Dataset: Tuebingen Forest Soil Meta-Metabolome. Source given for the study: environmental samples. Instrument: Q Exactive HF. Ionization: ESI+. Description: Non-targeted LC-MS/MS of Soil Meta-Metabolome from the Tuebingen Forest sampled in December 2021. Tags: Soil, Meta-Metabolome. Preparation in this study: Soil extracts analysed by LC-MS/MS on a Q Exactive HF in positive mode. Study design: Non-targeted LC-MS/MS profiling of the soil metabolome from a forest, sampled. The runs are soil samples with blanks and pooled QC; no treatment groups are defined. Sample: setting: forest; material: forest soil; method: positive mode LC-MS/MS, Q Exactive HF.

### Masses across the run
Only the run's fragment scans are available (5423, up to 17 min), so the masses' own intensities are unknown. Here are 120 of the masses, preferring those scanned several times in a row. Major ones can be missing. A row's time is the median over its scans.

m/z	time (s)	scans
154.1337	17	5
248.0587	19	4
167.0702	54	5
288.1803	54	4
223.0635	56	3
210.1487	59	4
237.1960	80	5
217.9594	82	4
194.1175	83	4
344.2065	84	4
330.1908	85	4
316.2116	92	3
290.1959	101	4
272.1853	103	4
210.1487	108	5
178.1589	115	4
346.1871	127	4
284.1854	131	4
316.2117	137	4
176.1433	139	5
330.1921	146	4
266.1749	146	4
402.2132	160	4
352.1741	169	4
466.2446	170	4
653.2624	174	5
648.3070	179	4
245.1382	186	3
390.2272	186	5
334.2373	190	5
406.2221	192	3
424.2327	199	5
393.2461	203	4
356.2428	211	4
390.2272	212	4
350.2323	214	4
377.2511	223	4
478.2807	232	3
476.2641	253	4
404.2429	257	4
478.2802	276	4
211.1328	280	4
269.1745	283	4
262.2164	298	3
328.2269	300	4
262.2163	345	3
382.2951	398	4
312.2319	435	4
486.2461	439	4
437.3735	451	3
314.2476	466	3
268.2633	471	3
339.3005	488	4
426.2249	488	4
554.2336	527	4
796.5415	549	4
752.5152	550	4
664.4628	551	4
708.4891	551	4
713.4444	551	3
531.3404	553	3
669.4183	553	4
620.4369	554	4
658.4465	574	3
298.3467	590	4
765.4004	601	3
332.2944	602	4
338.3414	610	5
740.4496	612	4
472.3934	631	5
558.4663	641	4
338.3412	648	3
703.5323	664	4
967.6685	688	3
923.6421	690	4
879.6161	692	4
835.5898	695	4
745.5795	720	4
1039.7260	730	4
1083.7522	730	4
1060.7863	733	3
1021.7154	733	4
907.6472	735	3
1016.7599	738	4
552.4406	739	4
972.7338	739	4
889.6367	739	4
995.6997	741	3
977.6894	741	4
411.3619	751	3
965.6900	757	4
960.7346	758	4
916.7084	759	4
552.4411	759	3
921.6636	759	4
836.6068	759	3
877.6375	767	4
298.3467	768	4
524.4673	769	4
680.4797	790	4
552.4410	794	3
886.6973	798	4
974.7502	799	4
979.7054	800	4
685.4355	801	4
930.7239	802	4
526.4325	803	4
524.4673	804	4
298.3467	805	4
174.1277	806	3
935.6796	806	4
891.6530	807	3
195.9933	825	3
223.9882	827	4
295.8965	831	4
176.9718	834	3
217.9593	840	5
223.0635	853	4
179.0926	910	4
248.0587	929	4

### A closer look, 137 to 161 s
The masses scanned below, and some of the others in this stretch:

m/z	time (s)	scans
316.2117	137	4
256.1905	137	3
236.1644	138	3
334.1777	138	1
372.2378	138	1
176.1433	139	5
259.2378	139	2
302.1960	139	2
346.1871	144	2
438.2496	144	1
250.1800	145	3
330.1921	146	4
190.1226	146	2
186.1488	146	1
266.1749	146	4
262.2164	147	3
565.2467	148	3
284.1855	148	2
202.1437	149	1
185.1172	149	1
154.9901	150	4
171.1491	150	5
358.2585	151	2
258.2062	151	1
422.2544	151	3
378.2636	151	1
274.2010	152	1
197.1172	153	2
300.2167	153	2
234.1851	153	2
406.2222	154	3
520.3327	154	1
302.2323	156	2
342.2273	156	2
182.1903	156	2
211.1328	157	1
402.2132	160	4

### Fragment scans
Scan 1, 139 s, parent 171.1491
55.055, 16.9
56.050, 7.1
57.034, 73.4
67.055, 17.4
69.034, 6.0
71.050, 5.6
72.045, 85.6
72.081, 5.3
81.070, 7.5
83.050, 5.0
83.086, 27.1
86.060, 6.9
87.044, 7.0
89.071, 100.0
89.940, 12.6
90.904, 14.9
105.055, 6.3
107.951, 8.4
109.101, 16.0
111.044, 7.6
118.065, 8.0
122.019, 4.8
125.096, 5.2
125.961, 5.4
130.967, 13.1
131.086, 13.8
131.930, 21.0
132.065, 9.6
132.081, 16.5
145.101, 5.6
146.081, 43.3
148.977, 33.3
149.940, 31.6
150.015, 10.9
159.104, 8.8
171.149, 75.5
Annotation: Assigned product ions: 89.071 C3H9N2O+, 72.045 C3H6NO+, 57.034 C3H5O+. C9H19N2O+; most likely C9H18N2O as [M+H]+. No structure assigned. (p = 0.81)

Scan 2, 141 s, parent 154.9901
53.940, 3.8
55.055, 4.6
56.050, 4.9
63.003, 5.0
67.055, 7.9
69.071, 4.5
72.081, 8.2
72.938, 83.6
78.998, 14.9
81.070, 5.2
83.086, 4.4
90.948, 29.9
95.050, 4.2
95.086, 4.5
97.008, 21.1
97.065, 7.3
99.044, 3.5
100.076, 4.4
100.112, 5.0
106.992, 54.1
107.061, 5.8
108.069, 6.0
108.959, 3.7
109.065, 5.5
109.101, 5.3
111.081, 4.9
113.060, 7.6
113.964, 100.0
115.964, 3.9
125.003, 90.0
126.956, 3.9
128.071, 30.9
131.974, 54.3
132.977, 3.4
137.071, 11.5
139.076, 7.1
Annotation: Reads as iron adduct ion (FeC4H7N2O+). (p = 0.90)

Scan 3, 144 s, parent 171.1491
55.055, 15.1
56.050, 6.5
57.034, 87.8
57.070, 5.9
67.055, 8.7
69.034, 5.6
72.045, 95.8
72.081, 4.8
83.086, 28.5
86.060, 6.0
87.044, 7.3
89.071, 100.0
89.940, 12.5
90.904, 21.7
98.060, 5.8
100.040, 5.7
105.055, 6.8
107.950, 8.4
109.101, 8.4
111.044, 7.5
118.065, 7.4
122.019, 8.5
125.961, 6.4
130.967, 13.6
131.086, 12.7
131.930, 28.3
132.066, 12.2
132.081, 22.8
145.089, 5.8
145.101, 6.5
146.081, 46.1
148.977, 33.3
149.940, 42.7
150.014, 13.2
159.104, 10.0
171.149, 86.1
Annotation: Fragments: 89.071 C3H9N2O+, 72.045 C3H6NO+. C9H19N2O+; most likely C9H18N2O as [M+H]+. No structure assigned. (p = 0.81)

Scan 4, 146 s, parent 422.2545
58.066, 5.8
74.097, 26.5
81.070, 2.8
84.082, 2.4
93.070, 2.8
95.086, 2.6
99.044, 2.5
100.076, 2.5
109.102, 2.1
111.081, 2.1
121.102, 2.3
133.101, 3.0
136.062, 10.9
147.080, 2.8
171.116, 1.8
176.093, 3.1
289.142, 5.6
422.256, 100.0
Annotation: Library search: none. No formula scored well. By mass alone: 99.044 C5H7O2+, 95.086 C7H11+, 93.070 C7H9+, 81.070 C6H9+, 74.097 C4H12N+.

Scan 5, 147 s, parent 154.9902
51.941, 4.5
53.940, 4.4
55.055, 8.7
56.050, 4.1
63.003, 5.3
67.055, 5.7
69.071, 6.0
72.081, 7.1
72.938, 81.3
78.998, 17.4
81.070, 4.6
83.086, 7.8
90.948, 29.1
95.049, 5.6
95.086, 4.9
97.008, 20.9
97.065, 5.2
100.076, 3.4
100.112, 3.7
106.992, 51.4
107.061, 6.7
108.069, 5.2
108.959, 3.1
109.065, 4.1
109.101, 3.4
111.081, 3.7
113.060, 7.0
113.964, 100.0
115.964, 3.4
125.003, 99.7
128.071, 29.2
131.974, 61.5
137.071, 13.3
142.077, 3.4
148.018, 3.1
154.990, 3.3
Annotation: Reads as iron adduct ion (FeC4H7N2O+). (p = 0.90)

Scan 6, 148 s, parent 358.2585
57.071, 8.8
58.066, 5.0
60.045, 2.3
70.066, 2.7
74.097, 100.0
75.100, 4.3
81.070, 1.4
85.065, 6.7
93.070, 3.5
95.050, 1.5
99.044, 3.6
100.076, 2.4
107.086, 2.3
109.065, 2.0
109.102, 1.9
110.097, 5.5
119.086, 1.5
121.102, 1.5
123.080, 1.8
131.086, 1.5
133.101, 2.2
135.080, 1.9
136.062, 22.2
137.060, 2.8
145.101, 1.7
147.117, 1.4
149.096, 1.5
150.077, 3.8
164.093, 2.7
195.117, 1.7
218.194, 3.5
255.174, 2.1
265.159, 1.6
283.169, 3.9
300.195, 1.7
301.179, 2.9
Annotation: Best ion formula, uncertain: C19H36NO5+. (p = 0.79)

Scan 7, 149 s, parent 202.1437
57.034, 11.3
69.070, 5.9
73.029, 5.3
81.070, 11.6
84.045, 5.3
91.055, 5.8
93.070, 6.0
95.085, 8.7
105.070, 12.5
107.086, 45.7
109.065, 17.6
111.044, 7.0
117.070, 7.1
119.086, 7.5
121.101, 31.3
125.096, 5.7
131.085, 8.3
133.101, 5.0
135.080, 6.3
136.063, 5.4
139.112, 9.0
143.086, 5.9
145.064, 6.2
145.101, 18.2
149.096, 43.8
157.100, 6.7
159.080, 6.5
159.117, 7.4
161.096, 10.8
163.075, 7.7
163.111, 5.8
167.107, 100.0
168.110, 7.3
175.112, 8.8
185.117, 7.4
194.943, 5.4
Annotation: Assigned ions: 167.107 C10H15O2+, 149.096 C10H13O+, 109.065 C7H9O+, 107.086 C8H11+, 105.070 C8H9+, 81.070 C6H9+. C10H20NO3+; most likely C10H16O3 as [M+NH4]+. No structure assigned. (p = 0.94).
Structure candidates for C10H16O3 [M+NH4]+, most likely first:
  CC(=O)CCCCC1CCC(=O)O1 (in silico) 0.17
  CC(=O)CCC1CC(=O)OC1(C)C 0.03
  6,6-dimethyl-5-(2-oxopropyl)oxan-2-one, CC(=O)CC1CCC(=O)OC1(C)C 0.03
  something else 0.77

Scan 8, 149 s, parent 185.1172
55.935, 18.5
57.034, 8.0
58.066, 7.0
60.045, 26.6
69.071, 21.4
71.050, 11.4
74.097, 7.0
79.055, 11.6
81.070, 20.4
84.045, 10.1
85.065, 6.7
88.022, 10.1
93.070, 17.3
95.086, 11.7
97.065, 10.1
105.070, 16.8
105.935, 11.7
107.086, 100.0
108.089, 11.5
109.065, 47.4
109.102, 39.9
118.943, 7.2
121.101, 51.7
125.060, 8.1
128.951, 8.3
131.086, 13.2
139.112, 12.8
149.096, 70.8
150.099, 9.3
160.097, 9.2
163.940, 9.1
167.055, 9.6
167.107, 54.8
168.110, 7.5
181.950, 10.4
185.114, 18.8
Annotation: Appears at about the same time as scan 7, and the two masses fit one molecule, C10H16O3, as [M+NH4]+ there and [M+H]+ here. The ion is then C10H17O3+.

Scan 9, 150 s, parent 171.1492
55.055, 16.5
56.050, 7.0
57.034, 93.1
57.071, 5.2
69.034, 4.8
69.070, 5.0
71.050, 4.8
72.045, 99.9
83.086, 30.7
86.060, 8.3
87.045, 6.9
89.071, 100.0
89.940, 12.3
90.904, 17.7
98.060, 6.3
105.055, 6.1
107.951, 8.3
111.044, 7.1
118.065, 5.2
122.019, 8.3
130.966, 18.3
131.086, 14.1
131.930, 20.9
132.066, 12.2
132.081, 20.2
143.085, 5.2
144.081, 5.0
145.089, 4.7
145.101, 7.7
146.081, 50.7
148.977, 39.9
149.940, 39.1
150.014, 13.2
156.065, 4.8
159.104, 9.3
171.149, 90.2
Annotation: Assigned ions: 89.071 C3H9N2O+, 72.045 C3H6NO+, 57.034 C3H5O+. C9H19N2O+; most likely C9H18N2O as [M+H]+. No structure assigned. (p = 0.81)

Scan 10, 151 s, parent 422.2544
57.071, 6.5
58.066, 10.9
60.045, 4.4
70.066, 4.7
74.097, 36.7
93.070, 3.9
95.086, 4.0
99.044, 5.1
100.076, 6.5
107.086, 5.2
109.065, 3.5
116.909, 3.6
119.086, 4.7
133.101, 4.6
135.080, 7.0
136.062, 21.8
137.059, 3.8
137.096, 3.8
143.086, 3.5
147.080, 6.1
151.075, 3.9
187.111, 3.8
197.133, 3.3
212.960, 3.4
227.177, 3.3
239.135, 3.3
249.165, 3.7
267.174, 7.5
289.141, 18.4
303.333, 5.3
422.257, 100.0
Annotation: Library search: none. No formula scored well. By mass alone: 143.086 C11H11+, 119.086 C9H11+, 107.086 C8H11+, 99.044 C5H7O2+, 93.070 C7H9+.

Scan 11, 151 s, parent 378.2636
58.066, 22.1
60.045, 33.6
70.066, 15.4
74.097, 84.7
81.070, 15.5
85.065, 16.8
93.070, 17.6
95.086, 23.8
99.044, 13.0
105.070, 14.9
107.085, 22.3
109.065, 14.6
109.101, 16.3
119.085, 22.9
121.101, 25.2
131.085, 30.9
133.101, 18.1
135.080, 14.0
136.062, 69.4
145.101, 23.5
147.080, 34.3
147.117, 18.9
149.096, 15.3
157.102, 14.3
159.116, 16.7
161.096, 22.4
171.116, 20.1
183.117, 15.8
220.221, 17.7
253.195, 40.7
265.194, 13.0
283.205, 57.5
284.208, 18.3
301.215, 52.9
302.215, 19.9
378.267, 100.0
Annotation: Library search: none. No formula scored well. By mass alone: 147.080 C10H11O+, 119.085 C9H11+, 107.085 C8H11+, 95.086 C7H11+, 58.066 C3H8N+.

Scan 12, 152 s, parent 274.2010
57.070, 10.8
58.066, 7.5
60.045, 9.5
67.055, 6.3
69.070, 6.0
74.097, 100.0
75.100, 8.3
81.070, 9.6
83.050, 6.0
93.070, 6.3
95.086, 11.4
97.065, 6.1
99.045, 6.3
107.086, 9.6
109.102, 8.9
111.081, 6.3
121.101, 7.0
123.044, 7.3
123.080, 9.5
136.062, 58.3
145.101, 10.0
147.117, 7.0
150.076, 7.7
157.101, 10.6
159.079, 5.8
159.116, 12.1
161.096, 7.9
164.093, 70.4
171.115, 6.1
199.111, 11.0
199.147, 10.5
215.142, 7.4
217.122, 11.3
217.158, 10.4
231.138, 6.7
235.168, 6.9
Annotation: Fragments: 123.080 C8H11O+, 109.102 C8H13+, 107.086 C8H11+, 95.086 C7H11+, 81.070 C6H9+, 57.070 C4H9+. Ion formula C14H28NO4+; adduct and structure open.

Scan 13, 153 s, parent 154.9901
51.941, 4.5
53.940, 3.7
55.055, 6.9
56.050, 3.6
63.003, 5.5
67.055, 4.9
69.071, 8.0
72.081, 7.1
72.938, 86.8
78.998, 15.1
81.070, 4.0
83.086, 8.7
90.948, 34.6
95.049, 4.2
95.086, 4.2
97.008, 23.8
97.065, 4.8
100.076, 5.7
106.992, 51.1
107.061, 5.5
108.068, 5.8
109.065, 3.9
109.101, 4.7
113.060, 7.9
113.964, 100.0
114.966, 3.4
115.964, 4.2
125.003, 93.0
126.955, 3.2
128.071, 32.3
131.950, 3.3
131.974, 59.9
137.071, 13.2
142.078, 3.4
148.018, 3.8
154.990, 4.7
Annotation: Reads as iron adduct ion (FeC4H7N2O+). (p = 0.90)

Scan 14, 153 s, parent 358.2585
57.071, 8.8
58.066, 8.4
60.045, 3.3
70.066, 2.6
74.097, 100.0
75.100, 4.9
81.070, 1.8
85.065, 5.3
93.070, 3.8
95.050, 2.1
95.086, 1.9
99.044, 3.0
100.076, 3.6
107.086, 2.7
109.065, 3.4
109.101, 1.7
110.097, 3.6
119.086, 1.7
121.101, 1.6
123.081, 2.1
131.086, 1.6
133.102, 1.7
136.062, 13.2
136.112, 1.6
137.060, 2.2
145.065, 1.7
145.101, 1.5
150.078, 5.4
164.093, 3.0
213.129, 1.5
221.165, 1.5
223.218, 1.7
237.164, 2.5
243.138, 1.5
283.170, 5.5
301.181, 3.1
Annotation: Assigned ions: 85.065 C5H9O+, 57.071 C4H9+. Best ion formula, uncertain: C19H36NO5+. (p = 0.79)

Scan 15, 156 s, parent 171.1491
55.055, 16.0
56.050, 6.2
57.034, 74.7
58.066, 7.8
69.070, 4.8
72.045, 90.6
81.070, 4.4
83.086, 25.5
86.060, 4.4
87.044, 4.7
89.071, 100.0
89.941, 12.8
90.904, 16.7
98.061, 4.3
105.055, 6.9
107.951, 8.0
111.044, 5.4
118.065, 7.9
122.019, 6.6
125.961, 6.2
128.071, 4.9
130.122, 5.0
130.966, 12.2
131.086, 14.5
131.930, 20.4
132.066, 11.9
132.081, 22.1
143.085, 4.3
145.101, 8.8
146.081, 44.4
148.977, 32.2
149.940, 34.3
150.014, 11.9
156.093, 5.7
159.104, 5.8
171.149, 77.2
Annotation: Assigned ions: 89.071 C3H9N2O+, 72.045 C3H6NO+. C9H19N2O+; most likely C9H18N2O as [M+H]+. No structure assigned. (p = 0.81)

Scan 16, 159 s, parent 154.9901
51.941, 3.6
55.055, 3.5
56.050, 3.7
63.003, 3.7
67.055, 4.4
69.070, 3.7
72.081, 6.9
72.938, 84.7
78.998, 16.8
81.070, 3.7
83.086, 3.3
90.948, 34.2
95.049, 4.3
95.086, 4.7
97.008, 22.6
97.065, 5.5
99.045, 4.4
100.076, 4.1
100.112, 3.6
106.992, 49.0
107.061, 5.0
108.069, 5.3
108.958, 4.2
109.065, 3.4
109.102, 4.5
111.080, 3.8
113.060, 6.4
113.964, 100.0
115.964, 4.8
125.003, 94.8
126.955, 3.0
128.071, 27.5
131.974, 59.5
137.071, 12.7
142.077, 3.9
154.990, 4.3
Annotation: Reads as iron adduct ion (FeC4H7N2O+). (p = 0.90)

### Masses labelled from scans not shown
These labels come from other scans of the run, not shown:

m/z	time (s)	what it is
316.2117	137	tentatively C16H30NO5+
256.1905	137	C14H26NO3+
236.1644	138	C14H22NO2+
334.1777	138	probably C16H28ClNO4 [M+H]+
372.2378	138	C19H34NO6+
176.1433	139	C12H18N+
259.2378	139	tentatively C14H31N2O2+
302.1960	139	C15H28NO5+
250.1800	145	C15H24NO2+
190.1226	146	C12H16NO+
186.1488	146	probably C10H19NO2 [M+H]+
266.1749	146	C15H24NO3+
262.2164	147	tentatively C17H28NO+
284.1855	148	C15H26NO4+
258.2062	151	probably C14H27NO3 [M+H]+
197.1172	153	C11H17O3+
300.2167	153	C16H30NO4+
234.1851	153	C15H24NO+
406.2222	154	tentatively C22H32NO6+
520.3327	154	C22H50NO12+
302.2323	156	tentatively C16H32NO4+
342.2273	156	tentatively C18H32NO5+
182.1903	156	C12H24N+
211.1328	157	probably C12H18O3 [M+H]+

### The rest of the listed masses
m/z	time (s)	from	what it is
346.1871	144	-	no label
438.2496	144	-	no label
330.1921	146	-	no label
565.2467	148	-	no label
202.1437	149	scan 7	probably C10H16O3 [M+NH4]+
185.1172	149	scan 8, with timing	probably [M+H]+ of the molecule that gives 202.1437 (C10H16O3)
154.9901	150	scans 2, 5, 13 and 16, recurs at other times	probably an iron adduct ion (perhaps background, or a peak's tail)
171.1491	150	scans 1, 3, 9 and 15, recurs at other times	probably C9H18N2O [M+H]+ (perhaps background, or a peak's tail)
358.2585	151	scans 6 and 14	tentatively C19H36NO5+
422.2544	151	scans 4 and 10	no label
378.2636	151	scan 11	no label
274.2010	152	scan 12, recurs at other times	probably C14H28NO4+ (perhaps background, or a peak's tail)
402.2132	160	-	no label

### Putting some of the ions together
- At 149 s, 2 masses probably come from one molecule, C10H16O3: 202.1437 [M+NH4]+ and 185.1172 [M+H]+.